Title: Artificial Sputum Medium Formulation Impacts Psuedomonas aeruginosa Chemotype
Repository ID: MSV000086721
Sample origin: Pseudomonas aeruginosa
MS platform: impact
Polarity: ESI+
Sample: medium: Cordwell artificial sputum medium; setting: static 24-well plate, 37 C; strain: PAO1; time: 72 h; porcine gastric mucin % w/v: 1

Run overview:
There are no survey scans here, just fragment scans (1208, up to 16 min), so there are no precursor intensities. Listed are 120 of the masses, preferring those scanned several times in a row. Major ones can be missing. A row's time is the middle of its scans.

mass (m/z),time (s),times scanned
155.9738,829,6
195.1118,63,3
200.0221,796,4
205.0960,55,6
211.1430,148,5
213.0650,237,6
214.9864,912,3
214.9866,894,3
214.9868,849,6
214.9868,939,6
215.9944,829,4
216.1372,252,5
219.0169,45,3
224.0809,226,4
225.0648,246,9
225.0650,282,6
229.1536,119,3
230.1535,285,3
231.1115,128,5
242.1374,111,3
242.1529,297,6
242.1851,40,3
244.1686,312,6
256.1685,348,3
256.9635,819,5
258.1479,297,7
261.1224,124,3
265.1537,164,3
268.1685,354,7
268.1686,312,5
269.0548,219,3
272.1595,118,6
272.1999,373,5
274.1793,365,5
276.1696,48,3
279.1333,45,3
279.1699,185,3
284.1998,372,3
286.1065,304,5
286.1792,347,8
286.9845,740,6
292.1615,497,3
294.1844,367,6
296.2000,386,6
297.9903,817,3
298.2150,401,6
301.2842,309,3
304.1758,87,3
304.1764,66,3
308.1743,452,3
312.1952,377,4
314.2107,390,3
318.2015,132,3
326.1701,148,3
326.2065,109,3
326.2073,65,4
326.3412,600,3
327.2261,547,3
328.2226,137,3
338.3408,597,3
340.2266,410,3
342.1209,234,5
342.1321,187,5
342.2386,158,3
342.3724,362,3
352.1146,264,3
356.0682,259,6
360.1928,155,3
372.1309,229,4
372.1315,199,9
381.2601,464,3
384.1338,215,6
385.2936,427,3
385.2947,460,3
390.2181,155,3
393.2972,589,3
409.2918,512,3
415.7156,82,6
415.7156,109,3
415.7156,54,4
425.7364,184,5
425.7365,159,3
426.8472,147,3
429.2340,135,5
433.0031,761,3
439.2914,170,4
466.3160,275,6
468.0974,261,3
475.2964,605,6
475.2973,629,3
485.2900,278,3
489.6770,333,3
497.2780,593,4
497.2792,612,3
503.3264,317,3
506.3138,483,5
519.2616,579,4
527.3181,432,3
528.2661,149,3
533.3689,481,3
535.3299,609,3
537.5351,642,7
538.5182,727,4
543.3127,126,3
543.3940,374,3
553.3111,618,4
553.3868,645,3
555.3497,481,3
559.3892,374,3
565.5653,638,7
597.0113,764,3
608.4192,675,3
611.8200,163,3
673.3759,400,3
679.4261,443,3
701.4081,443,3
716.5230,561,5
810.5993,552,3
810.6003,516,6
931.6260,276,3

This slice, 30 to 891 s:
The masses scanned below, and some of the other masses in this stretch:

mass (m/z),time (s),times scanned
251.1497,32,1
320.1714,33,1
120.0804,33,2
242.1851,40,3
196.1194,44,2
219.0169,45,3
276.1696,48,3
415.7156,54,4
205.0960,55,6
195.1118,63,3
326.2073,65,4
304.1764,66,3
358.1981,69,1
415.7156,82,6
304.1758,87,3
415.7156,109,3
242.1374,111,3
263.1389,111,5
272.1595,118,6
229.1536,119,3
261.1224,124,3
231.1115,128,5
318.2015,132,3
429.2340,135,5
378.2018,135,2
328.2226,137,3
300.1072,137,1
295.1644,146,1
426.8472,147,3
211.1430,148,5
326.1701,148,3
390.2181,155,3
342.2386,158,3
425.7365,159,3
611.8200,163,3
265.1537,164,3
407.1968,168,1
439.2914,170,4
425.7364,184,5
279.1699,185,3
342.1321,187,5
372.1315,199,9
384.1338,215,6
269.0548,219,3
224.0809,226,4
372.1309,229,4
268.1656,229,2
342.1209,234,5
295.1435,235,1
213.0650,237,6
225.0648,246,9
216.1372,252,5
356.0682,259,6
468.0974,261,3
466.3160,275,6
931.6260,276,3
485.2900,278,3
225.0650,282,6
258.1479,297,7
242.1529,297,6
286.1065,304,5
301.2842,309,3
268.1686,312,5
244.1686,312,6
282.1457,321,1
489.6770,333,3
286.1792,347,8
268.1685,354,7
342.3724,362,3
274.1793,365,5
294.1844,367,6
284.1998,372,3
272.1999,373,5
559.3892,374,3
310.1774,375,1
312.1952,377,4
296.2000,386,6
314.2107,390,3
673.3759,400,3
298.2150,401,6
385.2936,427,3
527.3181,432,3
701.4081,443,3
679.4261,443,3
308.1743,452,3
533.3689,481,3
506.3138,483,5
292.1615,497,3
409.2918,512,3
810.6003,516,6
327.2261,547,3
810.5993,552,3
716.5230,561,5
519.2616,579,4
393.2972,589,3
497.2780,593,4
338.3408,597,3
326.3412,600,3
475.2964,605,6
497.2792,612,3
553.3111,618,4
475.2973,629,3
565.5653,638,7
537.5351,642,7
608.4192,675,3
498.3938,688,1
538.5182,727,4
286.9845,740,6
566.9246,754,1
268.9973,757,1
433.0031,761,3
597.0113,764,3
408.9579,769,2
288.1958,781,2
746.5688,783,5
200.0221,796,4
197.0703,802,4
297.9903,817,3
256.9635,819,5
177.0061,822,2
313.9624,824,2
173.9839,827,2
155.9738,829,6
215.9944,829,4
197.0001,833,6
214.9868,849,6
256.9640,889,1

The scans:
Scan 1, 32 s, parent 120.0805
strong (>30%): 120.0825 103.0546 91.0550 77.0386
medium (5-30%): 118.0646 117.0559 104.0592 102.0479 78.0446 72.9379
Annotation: Assigned ions: 103.0546 C8H7+, 77.0386 C6H5+. Composition C8H10N+; not identified further. May be an in-source fragment. (p = 1.00)

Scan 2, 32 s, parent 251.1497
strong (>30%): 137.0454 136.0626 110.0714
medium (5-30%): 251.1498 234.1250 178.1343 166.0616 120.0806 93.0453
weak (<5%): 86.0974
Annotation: Assigned product ions: 137.0454 C5H5N4O+, 120.0806 C8H10N+, 110.0714 C5H8N3+, 93.0453 C5H5N2+. Tentative composition C12H19N4O2+. (p = 0.62)

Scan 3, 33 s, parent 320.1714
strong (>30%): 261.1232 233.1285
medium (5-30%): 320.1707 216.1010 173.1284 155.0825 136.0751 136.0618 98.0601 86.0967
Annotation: Fragment formulas: 261.1232 C14H17N2O3+, 233.1285 C13H17N2O2+, 136.0751 C8H10NO+, 136.0618 C5H6N5+. [M+H]+ of C15H21N5O3; a weak lead is N=C(N)NCCCC1NC(=O)C(Cc2ccc(O)cc2)NC1=O or something close to it. (p = 0.66)

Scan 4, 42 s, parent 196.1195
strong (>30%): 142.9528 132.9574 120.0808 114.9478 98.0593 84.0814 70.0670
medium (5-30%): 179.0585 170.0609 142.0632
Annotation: Low-mass fragments fit 120.0808 C8H10N+.

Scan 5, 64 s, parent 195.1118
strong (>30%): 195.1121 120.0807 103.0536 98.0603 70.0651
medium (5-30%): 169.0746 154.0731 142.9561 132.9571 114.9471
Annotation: Peaks explained: 120.0807 C8H10N+, 103.0536 C8H7+, 98.0603 C5H8NO+, 70.0651 C4H8N+. Composition C10H15N2O2+; not identified further. (p = 0.96)

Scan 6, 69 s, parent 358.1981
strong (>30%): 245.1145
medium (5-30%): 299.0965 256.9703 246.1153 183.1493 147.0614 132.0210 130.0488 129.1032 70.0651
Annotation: Likely formula C16H27N3O6 ([M+H]+, ion C16H28N3O6+). This scan alone may not settle the call. (p = 0.71).
Ranked candidates for C16H27N3O6 [M+H]+:
- Ile-Pro-Glu, CCC(C)C(N)C(=O)N1CCCC1C(=O)NC(CCC(=O)O)C(=O)O: 0.22
- Leu-Pro-Glu, CC(C)CC(N)C(=O)N1CCCC1C(=O)NC(CCC(=O)O)C(=O)O: 0.08
- Ile-Glu-Pro, CCC(C)C(N)C(=O)NC(CCC(=O)O)C(=O)N1CCCC1C(=O)O: 0.06
- none of these: 0.64

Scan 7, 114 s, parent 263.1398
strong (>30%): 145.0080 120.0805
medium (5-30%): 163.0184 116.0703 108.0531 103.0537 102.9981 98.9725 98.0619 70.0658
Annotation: Low-mass fragments fit 120.0805 C8H10N+, 116.0703 C5H10NO2+, 103.0537 C8H7+, 70.0658 C4H8N+.

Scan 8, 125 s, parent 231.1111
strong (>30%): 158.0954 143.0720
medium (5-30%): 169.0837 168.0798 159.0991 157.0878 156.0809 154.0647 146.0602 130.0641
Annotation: Fragment formulas: 168.0798 C12H10N+, 158.0954 C11H12N+. Putatively Tetrahydroharman-3-carboxylic acid (C13H14N2O2, [M+H]+): c12c([nH]c3ccccc13)C(C)NC(C(=O)O)C2

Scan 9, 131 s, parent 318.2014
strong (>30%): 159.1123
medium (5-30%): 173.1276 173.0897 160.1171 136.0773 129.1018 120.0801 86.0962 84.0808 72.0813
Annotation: Likely formula C14H27N3O5 ([M+H]+, ion C14H28N3O5+). (p = 0.93). Class: Carboxylic acids and derivatives.
Ranked candidates for C14H27N3O5 [M+H]+:
- Ser-Val-Leu, CC(C)CC(NC(=O)C(NC(=O)C(N)CO)C(C)C)C(=O)O: 0.13
- Ser-Val-Ile, CCC(C)C(NC(=O)C(NC(=O)C(N)CO)C(C)C)C(=O)O: 0.07
- none of these: 0.80

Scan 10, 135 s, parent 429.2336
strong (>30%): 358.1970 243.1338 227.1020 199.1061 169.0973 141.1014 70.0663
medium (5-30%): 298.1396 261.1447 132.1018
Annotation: Assigned product ions: 227.1020 C10H15N2O4+, 199.1061 C9H15N2O3+. Likely formula C19H32N4O7 ([M+H]+, ion C19H33N4O7+). (p = 0.91). Class: Polypeptides.
Ranked candidates for C19H32N4O7 [M+H]+:
- CC(C)CC(NC(=O)C(CCC(=O)O)NC(=O)C1CCCN1C(=O)C(C)N)C(=O)O (in silico): 0.10
- CCC(C)C(NC(=O)C(CCC(=O)O)NC(=O)C1CCCN1C(=O)C(C)N)C(=O)O (in silico): 0.06
- none of these: 0.84

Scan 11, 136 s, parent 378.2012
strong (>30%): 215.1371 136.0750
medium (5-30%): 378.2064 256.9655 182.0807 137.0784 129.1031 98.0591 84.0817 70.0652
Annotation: Assigned ions: 215.1371 C10H19N2O3+, 136.0750 C8H10NO+. Likely formula C19H27N3O5 ([M+H]+, ion C19H28N3O5+). (p = 0.85).
Ranked candidates for C19H27N3O5 [M+H]+:
- Tyr-Pro-Val, CC(C)C(NC(=O)C1CCCN1C(=O)C(N)Cc1ccc(O)cc1)C(=O)O: 0.34
- Tyr-Val-Pro, CC(C)C(NC(=O)C(N)Cc1ccc(O)cc1)C(=O)N1CCCC1C(=O)O: 0.17
- none of these: 0.49

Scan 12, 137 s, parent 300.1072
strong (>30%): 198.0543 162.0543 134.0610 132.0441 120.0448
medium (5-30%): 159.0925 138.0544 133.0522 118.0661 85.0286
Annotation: Fragment formulas: 198.0543 C12H8NO2+, 132.0441 C8H6NO+, 120.0448 C7H6NO+. Composition C13H18NO7+; not identified further. (p = 0.99)

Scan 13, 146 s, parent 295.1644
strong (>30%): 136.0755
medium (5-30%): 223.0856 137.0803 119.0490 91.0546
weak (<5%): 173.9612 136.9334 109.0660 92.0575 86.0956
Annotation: Marker ions: 136.0755 tyrosine immonium. C15H22N2O4, [M+H]+: H-Tyr-Leu-OH or an isomer (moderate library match). CC(C)CC(NC(=O)C(N)Cc1ccc(O)cc1)C(=O)O The isomer H-Tyr-Ile-OH (CCC(C)C(NC(=O)C(N)Cc1ccc(O)cc1)C(=O)O) fits about as well.

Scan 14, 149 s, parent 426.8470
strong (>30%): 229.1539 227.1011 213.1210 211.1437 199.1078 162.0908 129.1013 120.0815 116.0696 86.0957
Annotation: Low-mass fragments fit 116.0696 C5H10NO2+, 86.0957 C5H12N+.

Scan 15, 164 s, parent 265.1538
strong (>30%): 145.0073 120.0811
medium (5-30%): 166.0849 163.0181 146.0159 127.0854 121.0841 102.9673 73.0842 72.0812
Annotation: Assigned product ions: 166.0849 C9H12NO2+, 120.0811 C8H10N+, 72.0812 C4H10N+. Likely formula C14H20N2O3 ([M+H]+, ion C14H21N2O3+). (p = 0.93) Class: Carboxylic acids and derivatives.

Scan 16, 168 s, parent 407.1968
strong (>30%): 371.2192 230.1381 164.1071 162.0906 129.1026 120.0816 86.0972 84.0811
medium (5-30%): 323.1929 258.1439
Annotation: Neutral losses: HCl to 371.2192. Low-mass fragments fit 164.1071 C10H14NO+, 129.1026 C6H13N2O+, 84.0811 C5H10N+.

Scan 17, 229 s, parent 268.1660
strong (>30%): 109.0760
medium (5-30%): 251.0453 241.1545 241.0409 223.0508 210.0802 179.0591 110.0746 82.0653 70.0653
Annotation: Likely formula C13H21N3O3 ([M+H]+, ion C13H22N3O3+). This scan alone may not settle the call. (p = 0.76)

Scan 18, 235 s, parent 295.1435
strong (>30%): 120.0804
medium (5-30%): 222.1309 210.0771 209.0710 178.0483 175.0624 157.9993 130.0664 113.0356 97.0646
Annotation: Tentative composition C18H19N2O2+. (p = 0.56)

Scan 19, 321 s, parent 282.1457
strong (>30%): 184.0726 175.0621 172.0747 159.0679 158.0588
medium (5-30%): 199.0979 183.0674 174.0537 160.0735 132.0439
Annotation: Reads as calcium adduct ion (CaC9H26N2O5+). (p = 0.64)

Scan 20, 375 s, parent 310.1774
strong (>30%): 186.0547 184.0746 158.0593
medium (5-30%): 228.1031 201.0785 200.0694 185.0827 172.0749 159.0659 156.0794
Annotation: Candidate ion formulas, none certain: C20H24NO2+, score 0.47. Low-mass fragments fit 156.0794 C11H10N+.

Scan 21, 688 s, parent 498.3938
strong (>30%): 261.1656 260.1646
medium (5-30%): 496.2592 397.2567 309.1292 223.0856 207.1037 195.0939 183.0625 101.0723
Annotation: Tentative composition C32H52NO3+. This scan alone may not settle the call. (p = 0.57)

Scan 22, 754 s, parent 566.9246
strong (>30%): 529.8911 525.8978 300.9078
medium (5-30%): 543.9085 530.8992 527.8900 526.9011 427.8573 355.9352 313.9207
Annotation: Reads as inorganic or metal-containing ion. (p = 0.65)

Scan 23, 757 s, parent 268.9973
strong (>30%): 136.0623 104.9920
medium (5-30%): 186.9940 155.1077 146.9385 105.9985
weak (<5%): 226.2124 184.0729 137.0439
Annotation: Reads as salt cluster ion (C6H9O6Na4+). (p = 0.97)

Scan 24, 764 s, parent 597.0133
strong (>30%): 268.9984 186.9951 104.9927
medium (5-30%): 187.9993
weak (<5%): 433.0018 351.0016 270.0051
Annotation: Reads as salt cluster ion (C14H21O14Na8+). (p = 0.94)

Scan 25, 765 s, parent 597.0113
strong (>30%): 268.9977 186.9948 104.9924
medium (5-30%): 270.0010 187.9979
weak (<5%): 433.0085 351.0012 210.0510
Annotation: Reads as salt cluster ion (C14H21O14Na8+). (p = 0.94)

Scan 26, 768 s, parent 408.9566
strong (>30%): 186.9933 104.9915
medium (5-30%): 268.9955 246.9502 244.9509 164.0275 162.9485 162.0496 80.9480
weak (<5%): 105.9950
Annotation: Reads as salt cluster ion (C8H12O8ClNa6+). (p = 0.94)

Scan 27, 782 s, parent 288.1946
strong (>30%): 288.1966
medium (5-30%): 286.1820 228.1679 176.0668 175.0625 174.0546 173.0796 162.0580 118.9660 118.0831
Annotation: Composition C18H26NO2+; not identified further.

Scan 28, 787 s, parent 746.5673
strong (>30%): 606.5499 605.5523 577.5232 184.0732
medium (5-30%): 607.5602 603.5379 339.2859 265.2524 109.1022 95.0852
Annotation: Fragments: 607.5602 C39H75O4+, 184.0732 C5H15NO4P+. Composition C41H81NO8P+; not identified further. (p = 1.00) Class: Glycerophospholipids.

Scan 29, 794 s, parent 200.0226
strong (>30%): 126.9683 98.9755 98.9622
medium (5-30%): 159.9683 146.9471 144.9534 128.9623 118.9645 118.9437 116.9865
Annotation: Reads as inorganic or metal-containing ion. (p = 0.80)

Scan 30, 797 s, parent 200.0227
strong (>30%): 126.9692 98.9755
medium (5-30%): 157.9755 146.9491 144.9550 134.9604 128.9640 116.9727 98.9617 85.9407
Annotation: Reads as inorganic or metal-containing ion. (p = 0.80)

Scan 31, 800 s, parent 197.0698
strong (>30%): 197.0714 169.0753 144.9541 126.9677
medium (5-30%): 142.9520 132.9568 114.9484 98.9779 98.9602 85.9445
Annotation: Reads as inorganic or metal-containing ion. (p = 0.80)

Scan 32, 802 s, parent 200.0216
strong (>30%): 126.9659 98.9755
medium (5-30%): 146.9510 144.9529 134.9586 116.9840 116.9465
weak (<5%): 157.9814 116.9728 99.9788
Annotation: Reads as inorganic or metal-containing ion. (p = 0.80)

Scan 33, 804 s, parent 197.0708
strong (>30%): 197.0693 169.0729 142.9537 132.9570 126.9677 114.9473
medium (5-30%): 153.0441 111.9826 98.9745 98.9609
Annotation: Reads as inorganic or metal-containing ion. (p = 0.80)

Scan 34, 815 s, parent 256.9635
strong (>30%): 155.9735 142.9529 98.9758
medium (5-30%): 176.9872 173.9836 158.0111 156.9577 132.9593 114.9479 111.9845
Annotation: Reads as inorganic or metal-containing ion. (p = 0.80)

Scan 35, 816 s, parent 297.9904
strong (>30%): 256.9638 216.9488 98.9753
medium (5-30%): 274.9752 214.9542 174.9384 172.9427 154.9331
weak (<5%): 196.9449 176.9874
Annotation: Reads as inorganic or metal-containing ion. (p = 0.80)

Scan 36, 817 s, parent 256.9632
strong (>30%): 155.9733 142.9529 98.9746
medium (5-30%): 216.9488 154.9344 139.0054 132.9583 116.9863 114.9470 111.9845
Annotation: Reads as inorganic or metal-containing ion. (p = 0.80)

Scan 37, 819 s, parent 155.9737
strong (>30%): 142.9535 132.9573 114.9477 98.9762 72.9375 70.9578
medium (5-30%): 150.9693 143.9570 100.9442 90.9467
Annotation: Reads as inorganic or metal-containing ion. (p = 0.80)

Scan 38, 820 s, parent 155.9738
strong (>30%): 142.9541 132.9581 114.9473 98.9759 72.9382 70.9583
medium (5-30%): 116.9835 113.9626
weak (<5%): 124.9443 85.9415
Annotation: Reads as inorganic or metal-containing ion. (p = 0.80)

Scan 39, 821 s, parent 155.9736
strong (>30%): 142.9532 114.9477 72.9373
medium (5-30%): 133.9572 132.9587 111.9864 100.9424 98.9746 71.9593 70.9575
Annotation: Reads as inorganic or metal-containing ion. (p = 0.80)

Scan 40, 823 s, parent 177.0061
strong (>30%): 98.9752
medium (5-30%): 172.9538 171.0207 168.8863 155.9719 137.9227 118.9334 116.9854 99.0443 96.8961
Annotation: Reads as inorganic or metal-containing ion. (p = 0.65)

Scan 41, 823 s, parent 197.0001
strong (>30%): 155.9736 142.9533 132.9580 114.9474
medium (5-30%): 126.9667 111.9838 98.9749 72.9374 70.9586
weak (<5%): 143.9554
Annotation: Reads as inorganic or metal-containing ion. (p = 0.80)

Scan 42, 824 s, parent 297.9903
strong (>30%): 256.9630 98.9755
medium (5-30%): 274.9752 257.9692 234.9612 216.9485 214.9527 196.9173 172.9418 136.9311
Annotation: Reads as inorganic or metal-containing ion. (p = 0.80)

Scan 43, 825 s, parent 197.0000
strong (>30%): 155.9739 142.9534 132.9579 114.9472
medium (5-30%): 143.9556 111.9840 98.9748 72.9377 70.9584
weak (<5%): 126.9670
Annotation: Reads as inorganic or metal-containing ion. (p = 0.80)

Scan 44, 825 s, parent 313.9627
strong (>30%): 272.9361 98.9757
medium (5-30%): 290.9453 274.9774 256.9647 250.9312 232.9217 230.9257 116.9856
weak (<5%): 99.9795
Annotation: Reads as inorganic or metal-containing ion. (p = 0.80)

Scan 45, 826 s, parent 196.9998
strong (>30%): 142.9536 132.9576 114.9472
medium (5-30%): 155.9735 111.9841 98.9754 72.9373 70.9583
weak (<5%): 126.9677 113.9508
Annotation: Reads as inorganic or metal-containing ion. (p = 0.80)

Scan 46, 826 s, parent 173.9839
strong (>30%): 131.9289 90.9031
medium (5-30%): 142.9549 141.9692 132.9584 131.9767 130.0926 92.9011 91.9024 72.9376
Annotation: Reads as inorganic or metal-containing ion. (p = 0.80)

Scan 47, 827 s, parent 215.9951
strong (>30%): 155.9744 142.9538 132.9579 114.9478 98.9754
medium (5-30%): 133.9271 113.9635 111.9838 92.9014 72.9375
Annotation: Reads as inorganic or metal-containing ion. (p = 0.80)

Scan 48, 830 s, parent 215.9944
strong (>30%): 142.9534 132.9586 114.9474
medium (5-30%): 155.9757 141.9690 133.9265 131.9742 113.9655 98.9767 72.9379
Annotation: Reads as inorganic or metal-containing ion. (p = 0.80)

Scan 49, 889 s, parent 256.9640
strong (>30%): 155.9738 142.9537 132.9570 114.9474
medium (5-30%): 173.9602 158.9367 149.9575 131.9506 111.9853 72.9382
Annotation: Reads as inorganic or metal-containing ion. (p = 0.80)

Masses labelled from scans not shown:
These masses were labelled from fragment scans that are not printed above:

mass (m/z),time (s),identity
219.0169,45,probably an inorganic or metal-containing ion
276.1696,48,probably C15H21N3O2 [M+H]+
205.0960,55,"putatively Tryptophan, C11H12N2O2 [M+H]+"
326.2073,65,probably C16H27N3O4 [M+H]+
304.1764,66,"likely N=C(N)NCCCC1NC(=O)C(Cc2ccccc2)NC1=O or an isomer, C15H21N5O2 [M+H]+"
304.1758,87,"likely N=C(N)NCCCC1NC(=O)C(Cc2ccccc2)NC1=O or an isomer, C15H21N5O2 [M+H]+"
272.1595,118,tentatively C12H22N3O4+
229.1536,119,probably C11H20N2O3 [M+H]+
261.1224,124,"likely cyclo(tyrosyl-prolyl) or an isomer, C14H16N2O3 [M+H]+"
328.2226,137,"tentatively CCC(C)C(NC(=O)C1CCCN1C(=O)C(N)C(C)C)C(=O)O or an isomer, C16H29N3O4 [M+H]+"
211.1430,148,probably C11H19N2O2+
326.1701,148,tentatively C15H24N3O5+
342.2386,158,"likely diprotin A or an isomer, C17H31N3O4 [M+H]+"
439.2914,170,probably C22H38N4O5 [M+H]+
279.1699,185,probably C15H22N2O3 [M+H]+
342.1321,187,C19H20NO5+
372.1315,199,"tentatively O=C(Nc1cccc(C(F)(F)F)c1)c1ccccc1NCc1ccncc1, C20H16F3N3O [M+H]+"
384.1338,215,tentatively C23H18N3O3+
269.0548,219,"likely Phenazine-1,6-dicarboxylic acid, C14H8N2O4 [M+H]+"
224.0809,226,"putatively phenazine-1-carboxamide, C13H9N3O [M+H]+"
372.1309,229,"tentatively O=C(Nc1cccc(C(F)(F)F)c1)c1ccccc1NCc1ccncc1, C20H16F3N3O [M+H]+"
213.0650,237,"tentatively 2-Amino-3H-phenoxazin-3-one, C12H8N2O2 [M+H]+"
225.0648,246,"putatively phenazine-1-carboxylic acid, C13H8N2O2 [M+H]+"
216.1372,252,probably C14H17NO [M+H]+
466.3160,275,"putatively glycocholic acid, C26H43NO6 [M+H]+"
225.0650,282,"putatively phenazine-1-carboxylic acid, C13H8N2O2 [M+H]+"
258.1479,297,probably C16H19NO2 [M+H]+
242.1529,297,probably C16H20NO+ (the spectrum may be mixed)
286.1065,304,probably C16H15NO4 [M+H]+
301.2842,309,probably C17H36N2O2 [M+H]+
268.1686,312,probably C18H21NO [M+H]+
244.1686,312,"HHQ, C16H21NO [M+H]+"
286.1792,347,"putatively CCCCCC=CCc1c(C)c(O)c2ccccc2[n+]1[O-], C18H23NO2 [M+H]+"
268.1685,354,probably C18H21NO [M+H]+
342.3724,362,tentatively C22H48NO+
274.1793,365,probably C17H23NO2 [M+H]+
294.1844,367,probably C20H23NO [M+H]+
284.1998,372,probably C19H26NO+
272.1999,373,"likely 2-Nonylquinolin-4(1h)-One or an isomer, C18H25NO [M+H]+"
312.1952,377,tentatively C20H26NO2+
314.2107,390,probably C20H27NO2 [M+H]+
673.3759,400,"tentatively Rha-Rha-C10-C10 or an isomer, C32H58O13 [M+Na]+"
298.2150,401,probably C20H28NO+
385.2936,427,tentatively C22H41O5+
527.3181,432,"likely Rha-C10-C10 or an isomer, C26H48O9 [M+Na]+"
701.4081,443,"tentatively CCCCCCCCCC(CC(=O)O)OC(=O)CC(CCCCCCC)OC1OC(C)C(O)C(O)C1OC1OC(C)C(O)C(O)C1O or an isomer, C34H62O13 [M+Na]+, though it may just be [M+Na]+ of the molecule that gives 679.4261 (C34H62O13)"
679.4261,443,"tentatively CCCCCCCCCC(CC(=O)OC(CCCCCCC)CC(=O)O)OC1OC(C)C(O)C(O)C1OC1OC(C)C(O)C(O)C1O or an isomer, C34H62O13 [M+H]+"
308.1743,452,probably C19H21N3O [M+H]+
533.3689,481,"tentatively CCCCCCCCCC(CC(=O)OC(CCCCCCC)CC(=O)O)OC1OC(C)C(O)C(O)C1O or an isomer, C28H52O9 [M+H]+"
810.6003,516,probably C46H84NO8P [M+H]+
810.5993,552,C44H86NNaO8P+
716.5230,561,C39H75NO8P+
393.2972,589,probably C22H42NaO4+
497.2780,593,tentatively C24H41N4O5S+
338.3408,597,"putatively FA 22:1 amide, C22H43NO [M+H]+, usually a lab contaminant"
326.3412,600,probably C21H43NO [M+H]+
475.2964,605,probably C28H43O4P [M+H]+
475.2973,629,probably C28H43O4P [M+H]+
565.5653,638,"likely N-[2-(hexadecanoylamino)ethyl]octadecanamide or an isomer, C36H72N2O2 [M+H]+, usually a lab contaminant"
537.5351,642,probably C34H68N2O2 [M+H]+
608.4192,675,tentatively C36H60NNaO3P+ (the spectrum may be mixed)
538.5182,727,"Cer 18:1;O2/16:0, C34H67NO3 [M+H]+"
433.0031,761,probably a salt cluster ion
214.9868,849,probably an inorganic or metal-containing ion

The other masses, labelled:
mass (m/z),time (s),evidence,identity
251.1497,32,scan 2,tentatively C12H19N4O2+
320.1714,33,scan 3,"tentatively N=C(N)NCCCC1NC(=O)C(Cc2ccc(O)cc2)NC1=O or an isomer, C15H21N5O3 [M+H]+"
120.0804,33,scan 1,C8H10N+
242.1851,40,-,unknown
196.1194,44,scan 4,unknown
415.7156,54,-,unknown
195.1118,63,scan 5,C10H15N2O2+
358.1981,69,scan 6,probably C16H27N3O6 [M+H]+
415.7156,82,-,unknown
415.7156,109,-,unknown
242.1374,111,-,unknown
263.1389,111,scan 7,unknown
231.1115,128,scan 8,"putatively Tetrahydroharman-3-carboxylic acid, C13H14N2O2 [M+H]+"
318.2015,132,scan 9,probably C14H27N3O5 [M+H]+
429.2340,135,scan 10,probably C19H32N4O7 [M+H]+
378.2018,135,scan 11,probably C19H27N3O5 [M+H]+
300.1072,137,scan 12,C13H18NO7+
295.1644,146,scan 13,"tentatively H-Tyr-Leu-OH or an isomer, C15H22N2O4 [M+H]+"
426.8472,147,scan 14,unknown
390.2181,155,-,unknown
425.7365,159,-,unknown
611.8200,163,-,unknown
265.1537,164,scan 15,probably C14H20N2O3 [M+H]+
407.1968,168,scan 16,unknown
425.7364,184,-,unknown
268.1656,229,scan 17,probably C13H21N3O3 [M+H]+
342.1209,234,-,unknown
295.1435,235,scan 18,tentatively C18H19N2O2+
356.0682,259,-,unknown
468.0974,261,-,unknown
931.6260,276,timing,probably [2M+H]+ of the molecule that gives 466.3160 (putatively glycocholic acid)
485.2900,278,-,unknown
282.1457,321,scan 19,probably a calcium adduct ion
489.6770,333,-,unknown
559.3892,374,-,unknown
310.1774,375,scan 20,unknown
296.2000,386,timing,probably [M+H-H2O]+ of the molecule that gives 314.2107 (C20H27NO2)
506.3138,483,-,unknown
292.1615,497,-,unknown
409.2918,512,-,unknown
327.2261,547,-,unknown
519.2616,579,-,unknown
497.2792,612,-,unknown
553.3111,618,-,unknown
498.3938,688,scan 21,tentatively C32H52NO3+
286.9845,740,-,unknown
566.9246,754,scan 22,probably an inorganic or metal-containing ion
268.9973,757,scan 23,probably a salt cluster ion
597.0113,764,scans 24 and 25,probably a salt cluster ion
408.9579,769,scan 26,probably a salt cluster ion
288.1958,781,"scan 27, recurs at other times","probably C18H26NO2+ (perhaps background, or a peak's tail)"
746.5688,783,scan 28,C41H81NO8P+
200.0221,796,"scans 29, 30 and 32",probably an inorganic or metal-containing ion
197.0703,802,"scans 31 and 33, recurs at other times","probably an inorganic or metal-containing ion (perhaps background, or a peak's tail)"
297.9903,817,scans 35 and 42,probably an inorganic or metal-containing ion
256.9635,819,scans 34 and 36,probably an inorganic or metal-containing ion
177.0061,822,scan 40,probably an inorganic or metal-containing ion
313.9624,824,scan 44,probably an inorganic or metal-containing ion
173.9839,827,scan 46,probably an inorganic or metal-containing ion
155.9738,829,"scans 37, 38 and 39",probably an inorganic or metal-containing ion
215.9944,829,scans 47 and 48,probably an inorganic or metal-containing ion
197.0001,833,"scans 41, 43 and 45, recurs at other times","probably an inorganic or metal-containing ion (perhaps background, or a peak's tail)"
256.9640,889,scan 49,probably an inorganic or metal-containing ion

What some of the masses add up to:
- At 275 s, 2 masses probably come from one molecule, putatively glycocholic acid (C26H43NO6): 466.3160 [M+H]+ and 931.6260 [2M+H]+.
- At 390 s, 2 masses probably come from one molecule, C20H27NO2: 314.2107 [M+H]+ and 296.2000 [M+H-H2O]+.